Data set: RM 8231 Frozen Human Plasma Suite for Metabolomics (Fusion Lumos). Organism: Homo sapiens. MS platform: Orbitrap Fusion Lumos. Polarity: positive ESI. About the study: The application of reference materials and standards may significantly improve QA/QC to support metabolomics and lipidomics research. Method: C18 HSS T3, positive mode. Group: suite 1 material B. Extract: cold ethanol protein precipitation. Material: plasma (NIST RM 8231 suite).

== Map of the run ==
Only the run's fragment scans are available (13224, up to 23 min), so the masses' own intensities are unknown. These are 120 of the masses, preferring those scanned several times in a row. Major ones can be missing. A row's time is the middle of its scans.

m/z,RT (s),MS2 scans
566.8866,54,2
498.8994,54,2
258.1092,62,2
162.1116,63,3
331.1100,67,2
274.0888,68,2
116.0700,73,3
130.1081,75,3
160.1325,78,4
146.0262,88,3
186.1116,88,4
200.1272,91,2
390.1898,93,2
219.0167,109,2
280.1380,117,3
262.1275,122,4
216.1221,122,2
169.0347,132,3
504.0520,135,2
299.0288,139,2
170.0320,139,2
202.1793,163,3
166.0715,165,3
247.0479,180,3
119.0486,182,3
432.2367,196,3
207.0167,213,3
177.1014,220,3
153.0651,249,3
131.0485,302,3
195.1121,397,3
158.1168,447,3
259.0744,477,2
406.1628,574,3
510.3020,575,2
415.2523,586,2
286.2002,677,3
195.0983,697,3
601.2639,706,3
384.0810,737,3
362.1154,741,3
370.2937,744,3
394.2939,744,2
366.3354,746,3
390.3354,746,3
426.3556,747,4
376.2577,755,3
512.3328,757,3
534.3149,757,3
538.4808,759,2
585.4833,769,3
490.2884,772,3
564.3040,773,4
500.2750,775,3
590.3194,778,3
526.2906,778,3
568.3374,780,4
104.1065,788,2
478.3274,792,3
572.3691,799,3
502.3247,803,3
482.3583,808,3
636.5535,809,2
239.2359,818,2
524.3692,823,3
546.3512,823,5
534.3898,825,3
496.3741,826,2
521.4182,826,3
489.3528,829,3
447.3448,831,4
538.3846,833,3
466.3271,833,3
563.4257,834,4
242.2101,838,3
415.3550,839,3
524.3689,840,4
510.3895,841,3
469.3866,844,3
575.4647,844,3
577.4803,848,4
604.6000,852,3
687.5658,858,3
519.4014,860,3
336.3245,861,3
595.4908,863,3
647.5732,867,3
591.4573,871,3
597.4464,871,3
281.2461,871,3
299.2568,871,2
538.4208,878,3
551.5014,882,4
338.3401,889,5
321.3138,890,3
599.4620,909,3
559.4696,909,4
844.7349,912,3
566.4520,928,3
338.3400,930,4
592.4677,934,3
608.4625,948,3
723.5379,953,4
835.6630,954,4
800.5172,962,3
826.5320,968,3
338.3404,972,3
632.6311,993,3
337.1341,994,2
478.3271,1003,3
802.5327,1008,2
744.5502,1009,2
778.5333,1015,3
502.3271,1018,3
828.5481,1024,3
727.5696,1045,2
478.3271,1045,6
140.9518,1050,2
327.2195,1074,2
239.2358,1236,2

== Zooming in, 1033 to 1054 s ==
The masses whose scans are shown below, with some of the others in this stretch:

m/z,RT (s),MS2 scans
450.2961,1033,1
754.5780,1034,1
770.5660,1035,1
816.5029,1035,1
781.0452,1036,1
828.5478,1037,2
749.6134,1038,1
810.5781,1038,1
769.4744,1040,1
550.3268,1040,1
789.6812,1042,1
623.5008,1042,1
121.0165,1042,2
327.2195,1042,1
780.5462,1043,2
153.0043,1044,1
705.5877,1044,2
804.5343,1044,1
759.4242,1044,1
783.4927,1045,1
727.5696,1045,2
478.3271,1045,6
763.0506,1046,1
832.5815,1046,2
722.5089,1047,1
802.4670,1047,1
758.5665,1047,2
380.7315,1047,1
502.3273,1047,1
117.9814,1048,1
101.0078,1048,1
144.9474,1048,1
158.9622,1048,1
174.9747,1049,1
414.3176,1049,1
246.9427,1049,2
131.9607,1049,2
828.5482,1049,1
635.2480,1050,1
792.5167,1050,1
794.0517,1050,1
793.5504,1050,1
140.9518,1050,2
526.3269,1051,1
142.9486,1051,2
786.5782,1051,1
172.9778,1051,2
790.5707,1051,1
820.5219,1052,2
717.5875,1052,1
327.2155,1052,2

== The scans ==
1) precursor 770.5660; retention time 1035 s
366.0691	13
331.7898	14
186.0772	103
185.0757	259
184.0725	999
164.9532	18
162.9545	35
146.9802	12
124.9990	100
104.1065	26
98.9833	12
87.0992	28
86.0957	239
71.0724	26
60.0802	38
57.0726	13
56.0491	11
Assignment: Composition C43H81NO8P+; not identified further. Likely class: Glycerophospholipids.
Peak assignments:
m/z 86.0957 C5H12N+
m/z 124.9990 C2H6O4P+
m/z 184.0725 C5H15NO4P+

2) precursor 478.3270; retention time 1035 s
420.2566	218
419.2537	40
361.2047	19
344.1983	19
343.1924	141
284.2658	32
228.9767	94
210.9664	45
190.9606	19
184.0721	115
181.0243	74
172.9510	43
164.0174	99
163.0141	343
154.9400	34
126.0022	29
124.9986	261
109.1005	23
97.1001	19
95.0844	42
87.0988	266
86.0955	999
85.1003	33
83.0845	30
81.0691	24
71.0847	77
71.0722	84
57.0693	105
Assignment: Lipid LPC 16:0 (C24H50NO7P, [M+H-H2O]+); chains and positions are not fixed.
Peak assignments:
m/z 57.0693 C4H9+
m/z 71.0847 C5H11+
m/z 86.0955 C5H12N+
m/z 95.0844 C7H11+
m/z 124.9986 C2H6O4P+
m/z 163.0141 C5H8O4P+
m/z 181.0243 C5H10O5P+
m/z 184.0721 C5H15NO4P+
m/z 419.2537 C21H40O6P+

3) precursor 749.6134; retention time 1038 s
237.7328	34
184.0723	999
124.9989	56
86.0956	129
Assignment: Tentatively the lipid PC O-33:1 (C41H82NO7P, [M+NH4]+).
Peak assignments:
m/z 86.0956 C5H12N+
m/z 124.9989 C2H6O4P+
m/z 184.0723 C5H15NO4P+

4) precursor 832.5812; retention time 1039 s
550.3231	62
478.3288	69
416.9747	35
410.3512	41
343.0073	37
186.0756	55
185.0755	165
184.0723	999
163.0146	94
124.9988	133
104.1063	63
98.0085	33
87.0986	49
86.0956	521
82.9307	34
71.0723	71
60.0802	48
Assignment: PC 40:7, C48H82NO8P, [M+H]+; phosphatidylcholine by its class-specific fragments. Sum composition; the individual chains are not resolved.
Peak assignments:
m/z 60.0802 C3H10N+
m/z 86.0956 C5H12N+
m/z 104.1063 C5H14NO+
m/z 124.9988 C2H6O4P+
m/z 163.0146 C5H8O4P+
m/z 184.0723 C5H15NO4P+
m/z 478.3288 C31H44NO3+
m/z 550.3231 C30H49NO6P+

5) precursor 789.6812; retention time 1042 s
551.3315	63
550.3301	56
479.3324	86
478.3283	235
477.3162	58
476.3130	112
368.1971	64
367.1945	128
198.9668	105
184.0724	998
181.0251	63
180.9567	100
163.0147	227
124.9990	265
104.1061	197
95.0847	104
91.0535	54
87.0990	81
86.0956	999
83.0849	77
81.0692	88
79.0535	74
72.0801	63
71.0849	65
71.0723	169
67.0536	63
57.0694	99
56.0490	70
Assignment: Lipid: SM 40:0;O2 (C45H93N2O6P, [M+H]+). Only the total of carbons and double bonds is known.
Peak assignments:
m/z 56.0490 C3H6N+
m/z 57.0694 C4H9+
m/z 67.0536 C5H7+
m/z 71.0849 C5H11+
m/z 72.0801 C4H10N+
m/z 79.0535 C6H7+
m/z 81.0692 C6H9+
m/z 83.0849 C6H11+
m/z 86.0956 C5H12N+
m/z 91.0535 C7H7+
m/z 95.0847 C7H11+
m/z 104.1061 C5H14NO+
m/z 124.9990 C2H6O4P+
m/z 163.0147 C5H8O4P+
m/z 181.0251 C5H10O5P+
m/z 184.0724 C5H15NO4P+

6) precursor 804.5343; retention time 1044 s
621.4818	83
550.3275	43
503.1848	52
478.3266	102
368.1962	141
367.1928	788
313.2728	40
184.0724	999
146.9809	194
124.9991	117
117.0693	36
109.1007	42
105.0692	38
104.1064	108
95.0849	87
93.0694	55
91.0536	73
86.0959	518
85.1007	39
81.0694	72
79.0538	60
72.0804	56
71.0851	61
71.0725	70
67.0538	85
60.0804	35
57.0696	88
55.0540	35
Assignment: Best ion formula, uncertain: C42H79NO11P+. Likely class: Glycerophospholipids.
Peak assignments:
m/z 57.0696 C4H9+
m/z 67.0538 C5H7+
m/z 71.0851 C5H11+
m/z 72.0804 C4H10N+
m/z 79.0538 C6H7+
m/z 81.0694 C6H9+
m/z 86.0959 C5H12N+
m/z 91.0536 C7H7+
m/z 93.0694 C7H9+
m/z 95.0849 C7H11+
m/z 104.1064 C5H14NO+
m/z 109.1007 C8H13+
m/z 124.9991 C2H6O4P+
m/z 184.0724 C5H15NO4P+
m/z 478.3266 C24H49NO6P+

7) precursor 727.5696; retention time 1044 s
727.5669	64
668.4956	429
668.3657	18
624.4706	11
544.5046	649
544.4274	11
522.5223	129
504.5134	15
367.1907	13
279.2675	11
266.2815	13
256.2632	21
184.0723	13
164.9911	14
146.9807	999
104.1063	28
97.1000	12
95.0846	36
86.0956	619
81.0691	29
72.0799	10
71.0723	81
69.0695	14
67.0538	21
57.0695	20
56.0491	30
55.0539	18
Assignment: C39H81N2NaO6P+; most likely C39H81N2O6P as [M+Na]+. No structure assigned.
Peak assignments:
m/z 86.0956 C5H12N+
m/z 146.9807 C2H5NaO4P+
m/z 544.5046 C36H66NO2+
m/z 668.4956 C36H72NNaO6P+
m/z 727.5669 C39H81N2NaO6P+ (precursor)

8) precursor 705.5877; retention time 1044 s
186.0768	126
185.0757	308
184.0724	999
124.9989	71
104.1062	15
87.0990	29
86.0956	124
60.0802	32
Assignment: Comes out with scan 7, and the two masses fit one molecule, C39H81N2O6P, as [M+Na]+ there and [M+H]+ here. sphingomyelin; SM 34:0;O2; C39H81N2O6P; [M+H]+.
Peak assignments:
m/z 86.0956 C5H12N+
m/z 124.9989 C2H6O4P+
m/z 184.0724 C5H15NO4P+

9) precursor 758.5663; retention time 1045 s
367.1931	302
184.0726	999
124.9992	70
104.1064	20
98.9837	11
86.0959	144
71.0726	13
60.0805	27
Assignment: phosphatidylcholine; PC 34:2; C42H80NO8P; [M+H]+. Sum composition; the individual chains are not resolved.
Peak assignments:
m/z 86.0959 C5H12N+
m/z 124.9992 C2H6O4P+
m/z 184.0726 C5H15NO4P+

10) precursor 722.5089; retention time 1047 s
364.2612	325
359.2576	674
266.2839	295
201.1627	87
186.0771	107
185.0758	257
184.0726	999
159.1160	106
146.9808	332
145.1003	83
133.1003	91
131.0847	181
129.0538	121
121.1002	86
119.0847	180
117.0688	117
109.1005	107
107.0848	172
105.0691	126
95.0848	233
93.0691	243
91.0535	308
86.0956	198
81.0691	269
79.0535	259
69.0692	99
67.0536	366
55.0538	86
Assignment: Composition C41H73NO7P+; not identified further. Likely class: Glycerophospholipids.
Peak assignments:
m/z 55.0538 C4H7+
m/z 67.0536 C5H7+
m/z 69.0692 C5H9+
m/z 79.0535 C6H7+
m/z 81.0691 C6H9+
m/z 86.0956 C5H12N+
m/z 91.0535 C7H7+
m/z 93.0691 C7H9+
m/z 95.0848 C7H11+
m/z 105.0691 C8H9+
m/z 107.0848 C8H11+
m/z 109.1005 C8H13+
m/z 117.0688 C9H9+
m/z 119.0847 C9H11+
m/z 121.1002 C9H13+
m/z 129.0538 C6H9O3+
m/z 131.0847 C10H11+
m/z 133.1003 C10H13+
m/z 145.1003 C11H13+
m/z 159.1160 C12H15+
m/z 184.0726 C5H15NO4P+
m/z 201.1627 C15H21+
m/z 359.2576 C26H33N+•
m/z 364.2612 C25H34NO+

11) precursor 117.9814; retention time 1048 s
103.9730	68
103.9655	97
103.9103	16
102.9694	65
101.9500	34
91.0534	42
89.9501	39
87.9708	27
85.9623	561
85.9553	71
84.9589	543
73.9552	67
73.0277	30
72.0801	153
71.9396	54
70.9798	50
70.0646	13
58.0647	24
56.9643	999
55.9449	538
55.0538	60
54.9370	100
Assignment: Reads as inorganic or metal-containing ion.

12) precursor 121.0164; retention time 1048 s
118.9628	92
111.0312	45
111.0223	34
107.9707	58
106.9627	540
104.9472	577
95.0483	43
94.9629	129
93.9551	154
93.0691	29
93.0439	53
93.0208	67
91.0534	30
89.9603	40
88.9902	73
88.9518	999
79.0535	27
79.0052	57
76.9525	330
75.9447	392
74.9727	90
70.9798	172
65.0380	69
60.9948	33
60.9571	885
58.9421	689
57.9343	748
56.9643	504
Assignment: Reads as inorganic or metal-containing ion.

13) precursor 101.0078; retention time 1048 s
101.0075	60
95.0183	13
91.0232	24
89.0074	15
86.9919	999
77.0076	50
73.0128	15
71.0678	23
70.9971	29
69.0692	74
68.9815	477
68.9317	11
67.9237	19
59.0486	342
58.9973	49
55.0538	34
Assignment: Likely magnesium adduct ion: MgC2H5O3+.

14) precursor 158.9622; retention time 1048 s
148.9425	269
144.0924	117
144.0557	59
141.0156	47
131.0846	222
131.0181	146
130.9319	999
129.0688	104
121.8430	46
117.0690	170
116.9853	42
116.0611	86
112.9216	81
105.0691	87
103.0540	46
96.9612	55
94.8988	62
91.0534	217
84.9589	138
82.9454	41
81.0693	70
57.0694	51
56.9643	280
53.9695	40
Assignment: Not annotated.

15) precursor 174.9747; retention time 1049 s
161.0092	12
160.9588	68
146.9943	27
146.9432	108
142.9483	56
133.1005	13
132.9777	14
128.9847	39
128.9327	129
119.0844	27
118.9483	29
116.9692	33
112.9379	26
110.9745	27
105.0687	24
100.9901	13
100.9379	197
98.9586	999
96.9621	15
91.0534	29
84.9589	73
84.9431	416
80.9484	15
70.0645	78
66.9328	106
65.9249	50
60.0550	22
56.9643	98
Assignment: Reads as inorganic or metal-containing ion.

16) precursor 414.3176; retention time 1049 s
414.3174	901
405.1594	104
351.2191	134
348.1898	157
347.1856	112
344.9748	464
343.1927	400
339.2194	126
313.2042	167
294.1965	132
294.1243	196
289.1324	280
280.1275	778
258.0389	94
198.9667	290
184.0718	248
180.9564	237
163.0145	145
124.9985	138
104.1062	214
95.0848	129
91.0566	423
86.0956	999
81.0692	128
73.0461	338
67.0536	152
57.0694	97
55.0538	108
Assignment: Fragments with one fitting formula: 104.1062 C5H14NO+, 95.0848 C7H11+, 86.0956 C5H12N+, 81.0692 C6H9+, 67.0536 C5H7+, 57.0694 C4H9+, 55.0538 C4H7+. Commonly read as 104.1062 (choline), though other structures fit.

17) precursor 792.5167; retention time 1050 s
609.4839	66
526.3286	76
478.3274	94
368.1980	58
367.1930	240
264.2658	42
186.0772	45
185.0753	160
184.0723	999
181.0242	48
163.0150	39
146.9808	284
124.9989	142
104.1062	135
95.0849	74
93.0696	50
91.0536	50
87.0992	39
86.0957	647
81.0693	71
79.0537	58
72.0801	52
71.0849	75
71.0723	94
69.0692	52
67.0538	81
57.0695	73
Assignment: Fragments with one fitting formula: 104.1062 C5H14NO+, 95.0849 C7H11+, 93.0696 C7H9+, 86.0957 C5H12N+, 81.0693 C6H9+, 79.0537 C6H7+, 72.0801 C4H10N+, 71.0849 C5H11+, 69.0692 C5H9+, 67.0538 C5H7+, 57.0695 C4H9+.

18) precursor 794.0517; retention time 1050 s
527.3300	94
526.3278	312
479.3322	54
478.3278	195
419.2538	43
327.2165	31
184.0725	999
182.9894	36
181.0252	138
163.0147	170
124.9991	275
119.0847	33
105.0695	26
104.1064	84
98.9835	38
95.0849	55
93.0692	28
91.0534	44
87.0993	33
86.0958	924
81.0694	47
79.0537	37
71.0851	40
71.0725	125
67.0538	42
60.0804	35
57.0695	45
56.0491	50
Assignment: Fragments with one fitting formula: 104.1064 C5H14NO+, 95.0849 C7H11+, 86.0958 C5H12N+, 56.0491 C3H6N+.

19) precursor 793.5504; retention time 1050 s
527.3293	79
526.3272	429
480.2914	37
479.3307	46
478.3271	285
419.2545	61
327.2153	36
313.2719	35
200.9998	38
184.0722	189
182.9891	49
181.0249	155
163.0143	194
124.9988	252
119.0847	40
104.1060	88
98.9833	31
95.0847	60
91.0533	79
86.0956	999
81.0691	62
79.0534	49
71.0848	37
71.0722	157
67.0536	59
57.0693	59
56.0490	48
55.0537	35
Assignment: Fragments with one fitting formula: 104.1060 C5H14NO+, 95.0847 C7H11+, 91.0533 C7H7+, 86.0956 C5H12N+, 81.0691 C6H9+, 67.0536 C5H7+, 57.0693 C4H9+.

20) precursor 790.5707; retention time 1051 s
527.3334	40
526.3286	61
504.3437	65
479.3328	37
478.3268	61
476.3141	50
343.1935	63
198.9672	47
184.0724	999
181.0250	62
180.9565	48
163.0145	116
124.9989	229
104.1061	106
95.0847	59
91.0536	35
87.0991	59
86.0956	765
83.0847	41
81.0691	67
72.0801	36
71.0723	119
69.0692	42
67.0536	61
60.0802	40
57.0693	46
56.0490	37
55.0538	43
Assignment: Level 3: PC O-38:7 | C46H80NO7P | [M+H]+. Sum composition; the individual chains are not resolved.
Peak assignments:
m/z 55.0538 C4H7+
m/z 57.0693 C4H9+
m/z 60.0802 C3H10N+
m/z 67.0536 C5H7+
m/z 69.0692 C5H9+
m/z 81.0691 C6H9+
m/z 83.0847 C6H11+
m/z 86.0956 C5H12N+
m/z 95.0847 C7H11+
m/z 104.1061 C5H14NO+
m/z 124.9989 C2H6O4P+
m/z 163.0145 C5H8O4P+
m/z 181.0250 C5H10O5P+
m/z 184.0724 C5H15NO4P+
m/z 478.3268 C24H49NO6P+

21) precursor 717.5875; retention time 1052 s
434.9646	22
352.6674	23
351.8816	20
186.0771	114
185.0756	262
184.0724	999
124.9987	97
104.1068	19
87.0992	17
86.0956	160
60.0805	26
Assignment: Lipid: SM 35:1;O2 (C40H81N2O6P, [M+H]+).
Peak assignments:
m/z 86.0956 C5H12N+
m/z 124.9987 C2H6O4P+
m/z 184.0724 C5H15NO4P+

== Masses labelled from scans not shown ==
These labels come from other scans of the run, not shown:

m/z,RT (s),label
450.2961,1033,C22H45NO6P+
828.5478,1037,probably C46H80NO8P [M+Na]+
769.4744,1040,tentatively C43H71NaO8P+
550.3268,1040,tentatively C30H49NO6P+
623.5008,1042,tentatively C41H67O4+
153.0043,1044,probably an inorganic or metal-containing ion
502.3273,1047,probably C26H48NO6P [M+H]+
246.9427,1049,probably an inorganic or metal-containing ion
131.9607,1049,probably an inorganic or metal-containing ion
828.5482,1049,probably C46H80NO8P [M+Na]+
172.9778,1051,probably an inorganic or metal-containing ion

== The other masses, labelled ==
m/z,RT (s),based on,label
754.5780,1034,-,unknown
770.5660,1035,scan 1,C43H81NO8P+
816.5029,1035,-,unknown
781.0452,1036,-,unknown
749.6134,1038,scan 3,"tentatively PC O-33:1, C41H82NO7P [M+NH4]+"
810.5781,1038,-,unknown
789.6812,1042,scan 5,"SM 40:0;O2, C45H93N2O6P [M+H]+"
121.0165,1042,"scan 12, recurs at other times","probably an inorganic or metal-containing ion (perhaps background, or a peak's tail)"
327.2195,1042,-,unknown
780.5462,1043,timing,probably [M+Na]+ of the molecule that gives 758.5665 (PC 34:2)
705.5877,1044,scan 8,"SM 34:0;O2, C39H81N2O6P [M+H]+"
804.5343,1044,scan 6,tentatively C42H79NO11P+
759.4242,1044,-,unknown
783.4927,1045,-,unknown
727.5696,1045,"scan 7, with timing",probably [M+Na]+ of the molecule that gives 705.5877 (SM 34:0;O2)
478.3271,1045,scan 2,"LPC 16:0, C24H50NO7P [M+H-H2O]+"
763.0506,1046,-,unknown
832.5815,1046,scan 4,"PC 40:7, C48H82NO8P [M+H]+"
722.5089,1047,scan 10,C41H73NO7P+
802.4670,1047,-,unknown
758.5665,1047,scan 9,"PC 34:2, C42H80NO8P [M+H]+"
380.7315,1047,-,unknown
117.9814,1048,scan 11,probably an inorganic or metal-containing ion
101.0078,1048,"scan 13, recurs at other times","probably a magnesium adduct ion (perhaps background, or a peak's tail)"
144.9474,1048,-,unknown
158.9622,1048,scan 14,unknown
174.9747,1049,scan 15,probably an inorganic or metal-containing ion
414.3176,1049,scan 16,unknown
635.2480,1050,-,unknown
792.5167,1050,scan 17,unknown
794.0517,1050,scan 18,unknown
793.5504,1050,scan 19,unknown
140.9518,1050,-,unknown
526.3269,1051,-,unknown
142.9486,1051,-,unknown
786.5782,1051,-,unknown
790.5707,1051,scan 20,"PC O-38:7, C46H80NO7P [M+H]+"
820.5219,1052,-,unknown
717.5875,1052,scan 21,"SM 35:1;O2, C40H81N2O6P [M+H]+"
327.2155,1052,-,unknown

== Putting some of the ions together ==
- At 1044 s, 2 masses probably come from one molecule, SM 34:0;O2 (C39H81N2O6P): 705.5877 [M+H]+ and 727.5696 [M+Na]+.
- At 1047 s, 2 masses probably come from one molecule, PC 34:2 (C42H80NO8P): 758.5665 [M+H]+ and 780.5462 [M+Na]+.